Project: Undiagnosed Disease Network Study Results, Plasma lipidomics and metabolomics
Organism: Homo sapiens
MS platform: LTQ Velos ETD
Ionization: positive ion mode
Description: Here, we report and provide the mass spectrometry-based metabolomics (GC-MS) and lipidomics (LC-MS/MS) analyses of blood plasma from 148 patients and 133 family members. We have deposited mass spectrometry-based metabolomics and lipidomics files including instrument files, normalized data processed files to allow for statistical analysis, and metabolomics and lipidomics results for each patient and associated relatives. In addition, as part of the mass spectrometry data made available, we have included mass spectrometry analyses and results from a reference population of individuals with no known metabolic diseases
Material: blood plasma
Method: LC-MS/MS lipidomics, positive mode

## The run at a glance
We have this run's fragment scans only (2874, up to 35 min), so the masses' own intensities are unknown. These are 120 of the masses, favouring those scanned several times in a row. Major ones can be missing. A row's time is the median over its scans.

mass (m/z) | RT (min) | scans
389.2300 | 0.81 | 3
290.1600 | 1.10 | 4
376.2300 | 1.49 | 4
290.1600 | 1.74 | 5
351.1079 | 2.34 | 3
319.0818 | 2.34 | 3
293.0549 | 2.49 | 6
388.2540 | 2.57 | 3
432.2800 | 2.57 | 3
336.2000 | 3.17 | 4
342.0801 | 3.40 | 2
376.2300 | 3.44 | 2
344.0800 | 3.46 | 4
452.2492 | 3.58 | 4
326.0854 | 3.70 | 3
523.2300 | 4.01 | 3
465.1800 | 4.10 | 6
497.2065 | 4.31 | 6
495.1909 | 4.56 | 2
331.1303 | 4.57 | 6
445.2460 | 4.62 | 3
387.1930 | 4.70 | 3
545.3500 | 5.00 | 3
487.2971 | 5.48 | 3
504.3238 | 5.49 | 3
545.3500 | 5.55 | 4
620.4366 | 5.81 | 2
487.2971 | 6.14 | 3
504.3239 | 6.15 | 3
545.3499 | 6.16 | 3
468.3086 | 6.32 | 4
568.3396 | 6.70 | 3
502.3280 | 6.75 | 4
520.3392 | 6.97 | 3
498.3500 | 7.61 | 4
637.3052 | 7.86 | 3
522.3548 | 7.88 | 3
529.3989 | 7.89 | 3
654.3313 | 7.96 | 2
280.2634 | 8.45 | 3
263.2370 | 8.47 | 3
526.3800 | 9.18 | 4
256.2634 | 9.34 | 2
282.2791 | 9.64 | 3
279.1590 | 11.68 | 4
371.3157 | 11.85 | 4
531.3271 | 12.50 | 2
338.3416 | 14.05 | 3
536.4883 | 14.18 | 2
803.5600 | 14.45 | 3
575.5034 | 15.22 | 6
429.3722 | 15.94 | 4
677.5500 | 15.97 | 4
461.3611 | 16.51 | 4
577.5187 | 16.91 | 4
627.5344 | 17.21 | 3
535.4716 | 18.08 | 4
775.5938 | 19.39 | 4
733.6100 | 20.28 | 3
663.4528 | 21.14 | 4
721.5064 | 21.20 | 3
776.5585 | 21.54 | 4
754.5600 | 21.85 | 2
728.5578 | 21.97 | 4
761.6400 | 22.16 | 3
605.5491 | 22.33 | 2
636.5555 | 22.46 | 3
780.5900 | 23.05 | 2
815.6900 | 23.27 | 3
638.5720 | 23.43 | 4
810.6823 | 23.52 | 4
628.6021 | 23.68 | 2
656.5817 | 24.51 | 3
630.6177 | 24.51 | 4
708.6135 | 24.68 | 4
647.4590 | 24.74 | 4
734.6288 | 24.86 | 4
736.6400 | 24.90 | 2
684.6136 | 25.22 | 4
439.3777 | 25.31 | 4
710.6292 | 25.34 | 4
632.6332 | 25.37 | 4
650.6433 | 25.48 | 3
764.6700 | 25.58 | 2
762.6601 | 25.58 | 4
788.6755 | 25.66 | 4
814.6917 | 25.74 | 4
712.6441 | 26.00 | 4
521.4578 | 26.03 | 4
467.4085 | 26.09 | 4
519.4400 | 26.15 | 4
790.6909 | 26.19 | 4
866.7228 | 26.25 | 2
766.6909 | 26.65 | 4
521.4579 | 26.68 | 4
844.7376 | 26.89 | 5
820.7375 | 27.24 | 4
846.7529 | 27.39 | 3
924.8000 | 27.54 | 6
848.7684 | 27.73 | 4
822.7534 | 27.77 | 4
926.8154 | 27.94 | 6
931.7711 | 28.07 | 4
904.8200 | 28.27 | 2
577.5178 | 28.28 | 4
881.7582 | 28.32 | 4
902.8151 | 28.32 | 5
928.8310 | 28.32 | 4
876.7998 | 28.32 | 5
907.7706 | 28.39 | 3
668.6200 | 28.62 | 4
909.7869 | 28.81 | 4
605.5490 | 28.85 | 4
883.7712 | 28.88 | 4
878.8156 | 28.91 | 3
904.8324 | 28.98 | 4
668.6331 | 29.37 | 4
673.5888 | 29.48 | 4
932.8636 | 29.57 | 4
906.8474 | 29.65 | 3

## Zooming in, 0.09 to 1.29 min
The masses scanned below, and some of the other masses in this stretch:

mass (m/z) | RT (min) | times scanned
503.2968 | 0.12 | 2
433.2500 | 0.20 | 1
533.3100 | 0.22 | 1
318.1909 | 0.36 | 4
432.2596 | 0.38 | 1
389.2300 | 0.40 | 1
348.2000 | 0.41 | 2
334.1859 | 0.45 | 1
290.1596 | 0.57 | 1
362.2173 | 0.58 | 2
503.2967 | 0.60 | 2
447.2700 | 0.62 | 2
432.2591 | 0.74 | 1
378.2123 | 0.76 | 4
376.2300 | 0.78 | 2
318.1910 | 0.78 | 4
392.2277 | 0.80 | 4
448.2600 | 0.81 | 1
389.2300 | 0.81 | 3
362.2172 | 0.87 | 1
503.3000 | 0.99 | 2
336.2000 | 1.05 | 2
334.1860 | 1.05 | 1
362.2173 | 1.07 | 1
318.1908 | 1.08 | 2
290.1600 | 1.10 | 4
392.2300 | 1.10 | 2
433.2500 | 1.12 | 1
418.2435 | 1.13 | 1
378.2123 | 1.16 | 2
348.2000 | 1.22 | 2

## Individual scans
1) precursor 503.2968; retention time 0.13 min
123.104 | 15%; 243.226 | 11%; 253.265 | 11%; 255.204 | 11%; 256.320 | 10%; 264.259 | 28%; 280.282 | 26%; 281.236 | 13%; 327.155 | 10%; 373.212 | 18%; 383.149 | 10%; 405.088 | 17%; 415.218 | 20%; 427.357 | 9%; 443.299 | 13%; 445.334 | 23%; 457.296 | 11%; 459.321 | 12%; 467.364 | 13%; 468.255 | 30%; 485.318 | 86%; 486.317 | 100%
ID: Ion formula probably C27H44NaO7+. This scan alone may not settle the call. Some main peaks are unassigned, so the spectrum may be mixed.

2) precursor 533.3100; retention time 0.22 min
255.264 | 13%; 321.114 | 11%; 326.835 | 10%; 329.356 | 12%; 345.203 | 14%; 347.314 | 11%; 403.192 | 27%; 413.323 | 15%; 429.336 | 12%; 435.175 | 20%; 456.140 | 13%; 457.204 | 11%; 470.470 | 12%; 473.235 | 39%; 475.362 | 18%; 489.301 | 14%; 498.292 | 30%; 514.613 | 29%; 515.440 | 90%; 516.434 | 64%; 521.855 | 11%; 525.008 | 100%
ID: Ion formula probably C30H45O8+. This scan alone may not settle the call. Some main peaks are unassigned, so the spectrum may be mixed.

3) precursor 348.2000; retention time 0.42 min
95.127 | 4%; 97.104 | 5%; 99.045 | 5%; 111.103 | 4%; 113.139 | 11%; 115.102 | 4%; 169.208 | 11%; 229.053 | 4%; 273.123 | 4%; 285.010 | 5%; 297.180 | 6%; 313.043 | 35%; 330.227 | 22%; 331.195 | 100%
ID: Ion formula probably C16H30NO7+. This scan alone may not settle the call. Some main peaks are unassigned, so the spectrum may be mixed.

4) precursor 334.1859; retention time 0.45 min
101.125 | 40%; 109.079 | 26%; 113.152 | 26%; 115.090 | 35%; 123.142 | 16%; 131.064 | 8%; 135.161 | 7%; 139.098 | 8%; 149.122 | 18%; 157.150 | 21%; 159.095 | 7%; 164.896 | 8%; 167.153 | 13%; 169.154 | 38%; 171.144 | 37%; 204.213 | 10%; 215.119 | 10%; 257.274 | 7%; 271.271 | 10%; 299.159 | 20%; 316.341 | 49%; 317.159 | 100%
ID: Neutral losses: NH3 to 317.159. Low-mass fragments fit 139.098 C6H11N4+.

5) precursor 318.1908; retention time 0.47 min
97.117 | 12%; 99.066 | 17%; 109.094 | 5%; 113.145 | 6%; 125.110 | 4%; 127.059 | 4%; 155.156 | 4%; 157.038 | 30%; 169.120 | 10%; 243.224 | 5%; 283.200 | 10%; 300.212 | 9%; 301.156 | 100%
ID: Composition C15H28NO6+; not identified further. This scan alone may not settle the call. Some main peaks are unassigned, so the spectrum may be mixed.

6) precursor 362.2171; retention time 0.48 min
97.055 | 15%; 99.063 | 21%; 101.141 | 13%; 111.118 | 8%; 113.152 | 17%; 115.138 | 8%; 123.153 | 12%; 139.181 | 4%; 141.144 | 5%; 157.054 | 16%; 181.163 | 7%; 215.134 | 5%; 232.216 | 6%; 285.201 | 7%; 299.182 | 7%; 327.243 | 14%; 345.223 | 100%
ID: Composition C17H32NO7+; not identified further. This scan alone may not settle the call. Some main peaks are unassigned, so the spectrum may be mixed.

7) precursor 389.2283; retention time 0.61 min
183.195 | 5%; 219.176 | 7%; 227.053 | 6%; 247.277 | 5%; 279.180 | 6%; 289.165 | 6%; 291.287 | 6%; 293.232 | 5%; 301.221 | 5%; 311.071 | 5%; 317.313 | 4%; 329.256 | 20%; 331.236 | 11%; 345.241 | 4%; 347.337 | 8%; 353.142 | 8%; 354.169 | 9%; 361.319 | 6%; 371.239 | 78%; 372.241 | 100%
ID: Ion formula probably C21H34NaO5+. This scan alone may not settle the call. Some main peaks are unassigned, so the spectrum may be mixed.

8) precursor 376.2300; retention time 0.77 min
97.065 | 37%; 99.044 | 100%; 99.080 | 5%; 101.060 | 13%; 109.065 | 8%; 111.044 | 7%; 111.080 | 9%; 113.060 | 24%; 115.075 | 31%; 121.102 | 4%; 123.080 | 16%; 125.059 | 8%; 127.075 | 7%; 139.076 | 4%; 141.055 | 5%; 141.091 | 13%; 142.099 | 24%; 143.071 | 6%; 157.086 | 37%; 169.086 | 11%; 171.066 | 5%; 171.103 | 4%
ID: Candidate ion formulas, none certain: C16H35NNaO7+, score 0.83. If right, neutral C16H35NO7, [M+Na]+. Under C16H35NNaO7+: assigned product ions: 171.066 C8H11O4+, 169.086 C9H13O3+, 157.086 C8H13O3+, 143.071 C7H11O3+, 141.091 C8H13O2+, 141.055 C7H9O3+, 139.076 C8H11O2+, 127.075 C7H11O2+, 125.059 C7H9O2+, 123.080 C8H11O+, 121.102 C9H13+, 115.075 C6H11O2+, 113.060 C6H9O2+, 111.080 C7H11O+, 111.044 C6H7O2+, 109.065 C7H9O+, 101.060 C5H9O2+, 99.080 C6H11O+, 99.044 C5H7O2+, 97.065 C6H9O+.

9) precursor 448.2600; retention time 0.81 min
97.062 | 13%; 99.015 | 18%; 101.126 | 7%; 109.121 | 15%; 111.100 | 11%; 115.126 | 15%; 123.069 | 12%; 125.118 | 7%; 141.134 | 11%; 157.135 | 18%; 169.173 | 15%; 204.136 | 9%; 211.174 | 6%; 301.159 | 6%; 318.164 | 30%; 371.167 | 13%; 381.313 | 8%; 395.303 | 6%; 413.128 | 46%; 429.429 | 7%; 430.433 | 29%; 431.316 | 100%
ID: Not annotated.

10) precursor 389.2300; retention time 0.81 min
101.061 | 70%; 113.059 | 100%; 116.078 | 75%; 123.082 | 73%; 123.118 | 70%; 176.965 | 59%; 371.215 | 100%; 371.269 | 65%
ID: C21H34NaO5+; most likely C21H34O5 as [M+Na]+. No structure assigned.

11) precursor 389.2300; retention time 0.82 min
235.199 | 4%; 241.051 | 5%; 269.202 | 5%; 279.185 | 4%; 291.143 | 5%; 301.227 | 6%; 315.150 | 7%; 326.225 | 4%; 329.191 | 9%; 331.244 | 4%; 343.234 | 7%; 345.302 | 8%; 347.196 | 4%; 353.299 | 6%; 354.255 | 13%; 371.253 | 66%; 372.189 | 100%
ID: Ion formula probably C21H34NaO5+. This scan alone may not settle the call.

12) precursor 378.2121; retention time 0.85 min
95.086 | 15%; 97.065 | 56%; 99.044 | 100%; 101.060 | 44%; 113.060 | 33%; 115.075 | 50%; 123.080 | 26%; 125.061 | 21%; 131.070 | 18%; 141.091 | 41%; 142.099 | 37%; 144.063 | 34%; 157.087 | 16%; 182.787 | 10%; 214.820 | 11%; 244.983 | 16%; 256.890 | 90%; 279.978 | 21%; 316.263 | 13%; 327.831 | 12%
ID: Ion formula probably C17H32NO8+. This scan alone may not settle the call. Estimated probability 0.68.
Fragment ions:
157.087: C8H13O3+
141.091: C8H13O2+
131.070: C6H11O3+
123.080: C8H11O+
115.075: C6H11O2+
113.060: C6H9O2+
101.060: C5H9O2+
99.044: C5H7O2+
97.065: C6H9O+
95.086: C7H11+

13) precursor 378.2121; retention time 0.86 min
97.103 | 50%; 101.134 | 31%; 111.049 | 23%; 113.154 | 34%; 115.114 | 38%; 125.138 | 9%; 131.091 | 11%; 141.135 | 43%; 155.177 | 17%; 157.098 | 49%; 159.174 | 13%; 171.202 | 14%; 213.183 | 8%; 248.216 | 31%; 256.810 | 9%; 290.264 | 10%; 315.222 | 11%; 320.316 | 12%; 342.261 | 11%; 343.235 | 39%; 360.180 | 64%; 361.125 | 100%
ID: Ion formula probably C17H32NO8+. This scan alone may not settle the call. Some main peaks are unassigned, so the spectrum may be mixed.

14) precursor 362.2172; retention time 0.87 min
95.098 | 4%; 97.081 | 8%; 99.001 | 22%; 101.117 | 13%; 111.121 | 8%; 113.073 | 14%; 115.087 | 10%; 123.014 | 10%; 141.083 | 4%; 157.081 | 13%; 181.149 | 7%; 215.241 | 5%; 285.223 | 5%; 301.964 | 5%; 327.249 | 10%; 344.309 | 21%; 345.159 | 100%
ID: Composition C17H32NO7+; not identified further. This scan alone may not settle the call. Some main peaks are unassigned, so the spectrum may be mixed.

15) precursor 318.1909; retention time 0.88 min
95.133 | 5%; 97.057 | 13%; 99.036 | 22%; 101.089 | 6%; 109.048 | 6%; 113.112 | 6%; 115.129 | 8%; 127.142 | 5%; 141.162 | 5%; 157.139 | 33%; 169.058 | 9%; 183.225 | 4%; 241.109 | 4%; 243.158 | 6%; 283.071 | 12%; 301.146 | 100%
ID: Composition C15H28NO6+; not identified further. This scan alone may not settle the call. Some main peaks are unassigned, so the spectrum may be mixed.

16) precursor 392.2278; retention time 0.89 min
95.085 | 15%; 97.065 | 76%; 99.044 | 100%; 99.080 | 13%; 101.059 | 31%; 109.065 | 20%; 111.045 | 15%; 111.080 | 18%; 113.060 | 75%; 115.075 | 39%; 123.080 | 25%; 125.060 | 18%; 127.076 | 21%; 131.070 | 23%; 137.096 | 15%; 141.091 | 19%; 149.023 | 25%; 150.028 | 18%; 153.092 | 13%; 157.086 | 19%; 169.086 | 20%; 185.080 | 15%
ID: Ion formula probably C18H34NO8+. Estimated probability 0.64.
Fragment ions:
169.086: C9H13O3+
157.086: C8H13O3+
149.023: C8H5O3+
141.091: C8H13O2+
137.096: C9H13O+
131.070: C6H11O3+
127.076: C7H11O2+
125.060: C7H9O2+
123.080: C8H11O+
115.075: C6H11O2+
113.060: C6H9O2+
111.080: C7H11O+
111.045: C6H7O2+
109.065: C7H9O+
101.059: C5H9O2+
99.080: C6H11O+
99.044: C5H7O2+
97.065: C6H9O+
95.085: C7H11+

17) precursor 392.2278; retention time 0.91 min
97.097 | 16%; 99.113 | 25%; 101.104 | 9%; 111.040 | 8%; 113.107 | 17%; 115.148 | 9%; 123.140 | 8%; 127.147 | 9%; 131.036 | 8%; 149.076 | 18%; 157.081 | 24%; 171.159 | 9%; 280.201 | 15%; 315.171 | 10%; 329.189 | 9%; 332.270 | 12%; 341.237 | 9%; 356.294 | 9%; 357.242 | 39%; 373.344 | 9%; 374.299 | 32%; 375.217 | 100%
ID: Low-mass fragments fit 115.148 C8H19+, 113.107 C6H13N2+.

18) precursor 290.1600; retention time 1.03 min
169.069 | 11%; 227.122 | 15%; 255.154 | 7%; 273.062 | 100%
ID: Composition C13H24NO6+; not identified further. This scan alone may not settle the call. Some main peaks are unassigned, so the spectrum may be mixed.

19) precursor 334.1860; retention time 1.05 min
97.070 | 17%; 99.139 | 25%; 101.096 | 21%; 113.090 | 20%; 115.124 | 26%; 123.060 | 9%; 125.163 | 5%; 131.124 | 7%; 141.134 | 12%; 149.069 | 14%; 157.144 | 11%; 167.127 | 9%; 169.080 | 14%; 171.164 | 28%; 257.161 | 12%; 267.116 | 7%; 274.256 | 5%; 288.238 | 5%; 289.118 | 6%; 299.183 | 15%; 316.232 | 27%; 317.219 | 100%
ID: Ion formula probably C15H28NO7+. The call may need more than this one scan. Some main peaks are unassigned, so the spectrum may be mixed.

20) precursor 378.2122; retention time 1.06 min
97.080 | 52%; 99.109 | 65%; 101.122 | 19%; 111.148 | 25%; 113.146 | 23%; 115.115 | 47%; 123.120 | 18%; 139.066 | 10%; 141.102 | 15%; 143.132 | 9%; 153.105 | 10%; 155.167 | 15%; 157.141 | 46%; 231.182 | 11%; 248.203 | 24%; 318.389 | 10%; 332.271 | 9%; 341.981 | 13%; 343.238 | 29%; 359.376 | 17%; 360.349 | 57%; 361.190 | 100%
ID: Composition C17H32NO8+; not identified further. This scan alone may not settle the call. Some main peaks are unassigned, so the spectrum may be mixed.

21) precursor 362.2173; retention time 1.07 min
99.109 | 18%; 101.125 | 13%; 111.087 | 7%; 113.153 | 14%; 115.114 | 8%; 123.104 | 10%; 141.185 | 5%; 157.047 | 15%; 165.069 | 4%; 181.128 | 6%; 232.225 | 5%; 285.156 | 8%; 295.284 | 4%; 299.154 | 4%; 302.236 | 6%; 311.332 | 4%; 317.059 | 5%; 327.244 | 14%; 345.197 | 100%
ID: Composition C17H32NO7+; not identified further. This scan alone may not settle the call. Some main peaks are unassigned, so the spectrum may be mixed.

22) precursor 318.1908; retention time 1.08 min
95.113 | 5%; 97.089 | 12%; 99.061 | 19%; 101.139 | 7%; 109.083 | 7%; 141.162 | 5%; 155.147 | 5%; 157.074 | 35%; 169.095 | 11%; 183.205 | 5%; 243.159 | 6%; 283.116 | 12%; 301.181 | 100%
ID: Composition C15H28NO6+; not identified further. This scan alone may not settle the call. Some main peaks are unassigned, so the spectrum may be mixed.

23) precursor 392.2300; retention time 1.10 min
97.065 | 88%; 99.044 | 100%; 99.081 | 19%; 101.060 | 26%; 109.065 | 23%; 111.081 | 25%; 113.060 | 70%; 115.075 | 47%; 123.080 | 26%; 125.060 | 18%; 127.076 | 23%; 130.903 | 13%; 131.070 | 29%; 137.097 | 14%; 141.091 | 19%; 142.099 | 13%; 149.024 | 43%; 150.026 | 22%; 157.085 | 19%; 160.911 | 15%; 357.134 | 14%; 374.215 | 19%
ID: Low-mass fragments fit 141.091 C8H13O2+, 137.097 C9H13O+, 131.070 C6H11O3+, 127.076 C7H11O2+, 125.060 C7H9O2+, 123.080 C8H11O+, 115.075 C6H11O2+, 113.060 C6H9O2+, 109.065 C7H9O+, 101.060 C5H9O2+, 99.081 C6H11O+, 99.044 C5H7O2+, 97.065 C6H9O+.

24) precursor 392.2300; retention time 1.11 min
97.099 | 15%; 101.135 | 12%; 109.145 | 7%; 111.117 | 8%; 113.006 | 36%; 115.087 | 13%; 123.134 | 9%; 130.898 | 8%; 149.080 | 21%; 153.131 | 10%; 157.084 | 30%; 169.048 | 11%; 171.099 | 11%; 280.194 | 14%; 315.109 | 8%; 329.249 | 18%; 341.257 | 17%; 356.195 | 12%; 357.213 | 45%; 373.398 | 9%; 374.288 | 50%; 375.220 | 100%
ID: Low-mass fragments fit 115.087 C5H11N2O+, 111.117 C8H15+.

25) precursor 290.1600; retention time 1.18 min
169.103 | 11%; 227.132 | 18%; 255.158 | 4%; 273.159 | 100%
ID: Composition C13H24NO6+; not identified further. This scan alone may not settle the call.

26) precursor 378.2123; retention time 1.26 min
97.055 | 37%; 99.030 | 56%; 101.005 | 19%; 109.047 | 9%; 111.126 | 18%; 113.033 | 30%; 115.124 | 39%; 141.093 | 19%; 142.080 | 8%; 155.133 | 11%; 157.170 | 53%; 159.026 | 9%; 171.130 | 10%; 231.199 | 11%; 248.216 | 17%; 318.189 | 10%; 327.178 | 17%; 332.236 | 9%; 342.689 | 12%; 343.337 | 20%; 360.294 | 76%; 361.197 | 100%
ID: Composition C17H32NO8+; not identified further. This scan alone may not settle the call. Some main peaks are unassigned, so the spectrum may be mixed.

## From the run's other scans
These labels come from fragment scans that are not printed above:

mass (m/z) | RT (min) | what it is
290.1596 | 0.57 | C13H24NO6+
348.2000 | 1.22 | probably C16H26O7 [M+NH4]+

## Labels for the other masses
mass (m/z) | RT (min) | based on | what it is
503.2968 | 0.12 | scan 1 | tentatively C27H44NaO7+ (the spectrum may be mixed)
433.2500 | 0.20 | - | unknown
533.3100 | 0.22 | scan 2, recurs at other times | tentatively C30H45O8+ (the spectrum may be mixed) (perhaps background, or a peak's tail)
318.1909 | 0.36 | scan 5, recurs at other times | probably C15H28NO6+ (the spectrum may be mixed) (perhaps background, or a peak's tail)
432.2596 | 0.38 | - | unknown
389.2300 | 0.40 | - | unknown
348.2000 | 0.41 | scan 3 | tentatively C16H30NO7+ (the spectrum may be mixed)
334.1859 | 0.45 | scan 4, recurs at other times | unknown (perhaps background, or a peak's tail)
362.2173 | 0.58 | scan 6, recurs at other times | probably C17H32NO7+ (the spectrum may be mixed) (perhaps background, or a peak's tail)
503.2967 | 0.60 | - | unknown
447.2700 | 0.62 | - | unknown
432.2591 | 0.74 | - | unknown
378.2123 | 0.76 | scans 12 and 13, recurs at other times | tentatively C17H32NO8+ (perhaps background, or a peak's tail)
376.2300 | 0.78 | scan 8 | unknown
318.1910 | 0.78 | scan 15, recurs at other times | probably C15H28NO6+ (the spectrum may be mixed) (perhaps background, or a peak's tail)
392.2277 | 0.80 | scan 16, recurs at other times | tentatively C18H34NO8+ (perhaps background, or a peak's tail)
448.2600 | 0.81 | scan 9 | unknown
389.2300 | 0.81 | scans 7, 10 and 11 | probably C21H34O5 [M+Na]+
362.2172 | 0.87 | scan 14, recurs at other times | probably C17H32NO7+ (the spectrum may be mixed) (perhaps background, or a peak's tail)
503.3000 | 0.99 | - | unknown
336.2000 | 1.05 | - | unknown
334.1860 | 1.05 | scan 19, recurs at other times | tentatively C15H28NO7+ (the spectrum may be mixed) (perhaps background, or a peak's tail)
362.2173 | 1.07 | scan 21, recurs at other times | probably C17H32NO7+ (the spectrum may be mixed) (perhaps background, or a peak's tail)
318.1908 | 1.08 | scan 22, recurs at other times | probably C15H28NO6+ (the spectrum may be mixed) (perhaps background, or a peak's tail)
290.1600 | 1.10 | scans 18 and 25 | probably C13H24NO6+ (the spectrum may be mixed)
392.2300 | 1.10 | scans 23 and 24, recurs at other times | unknown (perhaps background, or a peak's tail)
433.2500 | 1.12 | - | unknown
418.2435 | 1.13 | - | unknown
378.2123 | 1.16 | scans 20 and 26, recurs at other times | probably C17H32NO8+ (the spectrum may be mixed) (perhaps background, or a peak's tail)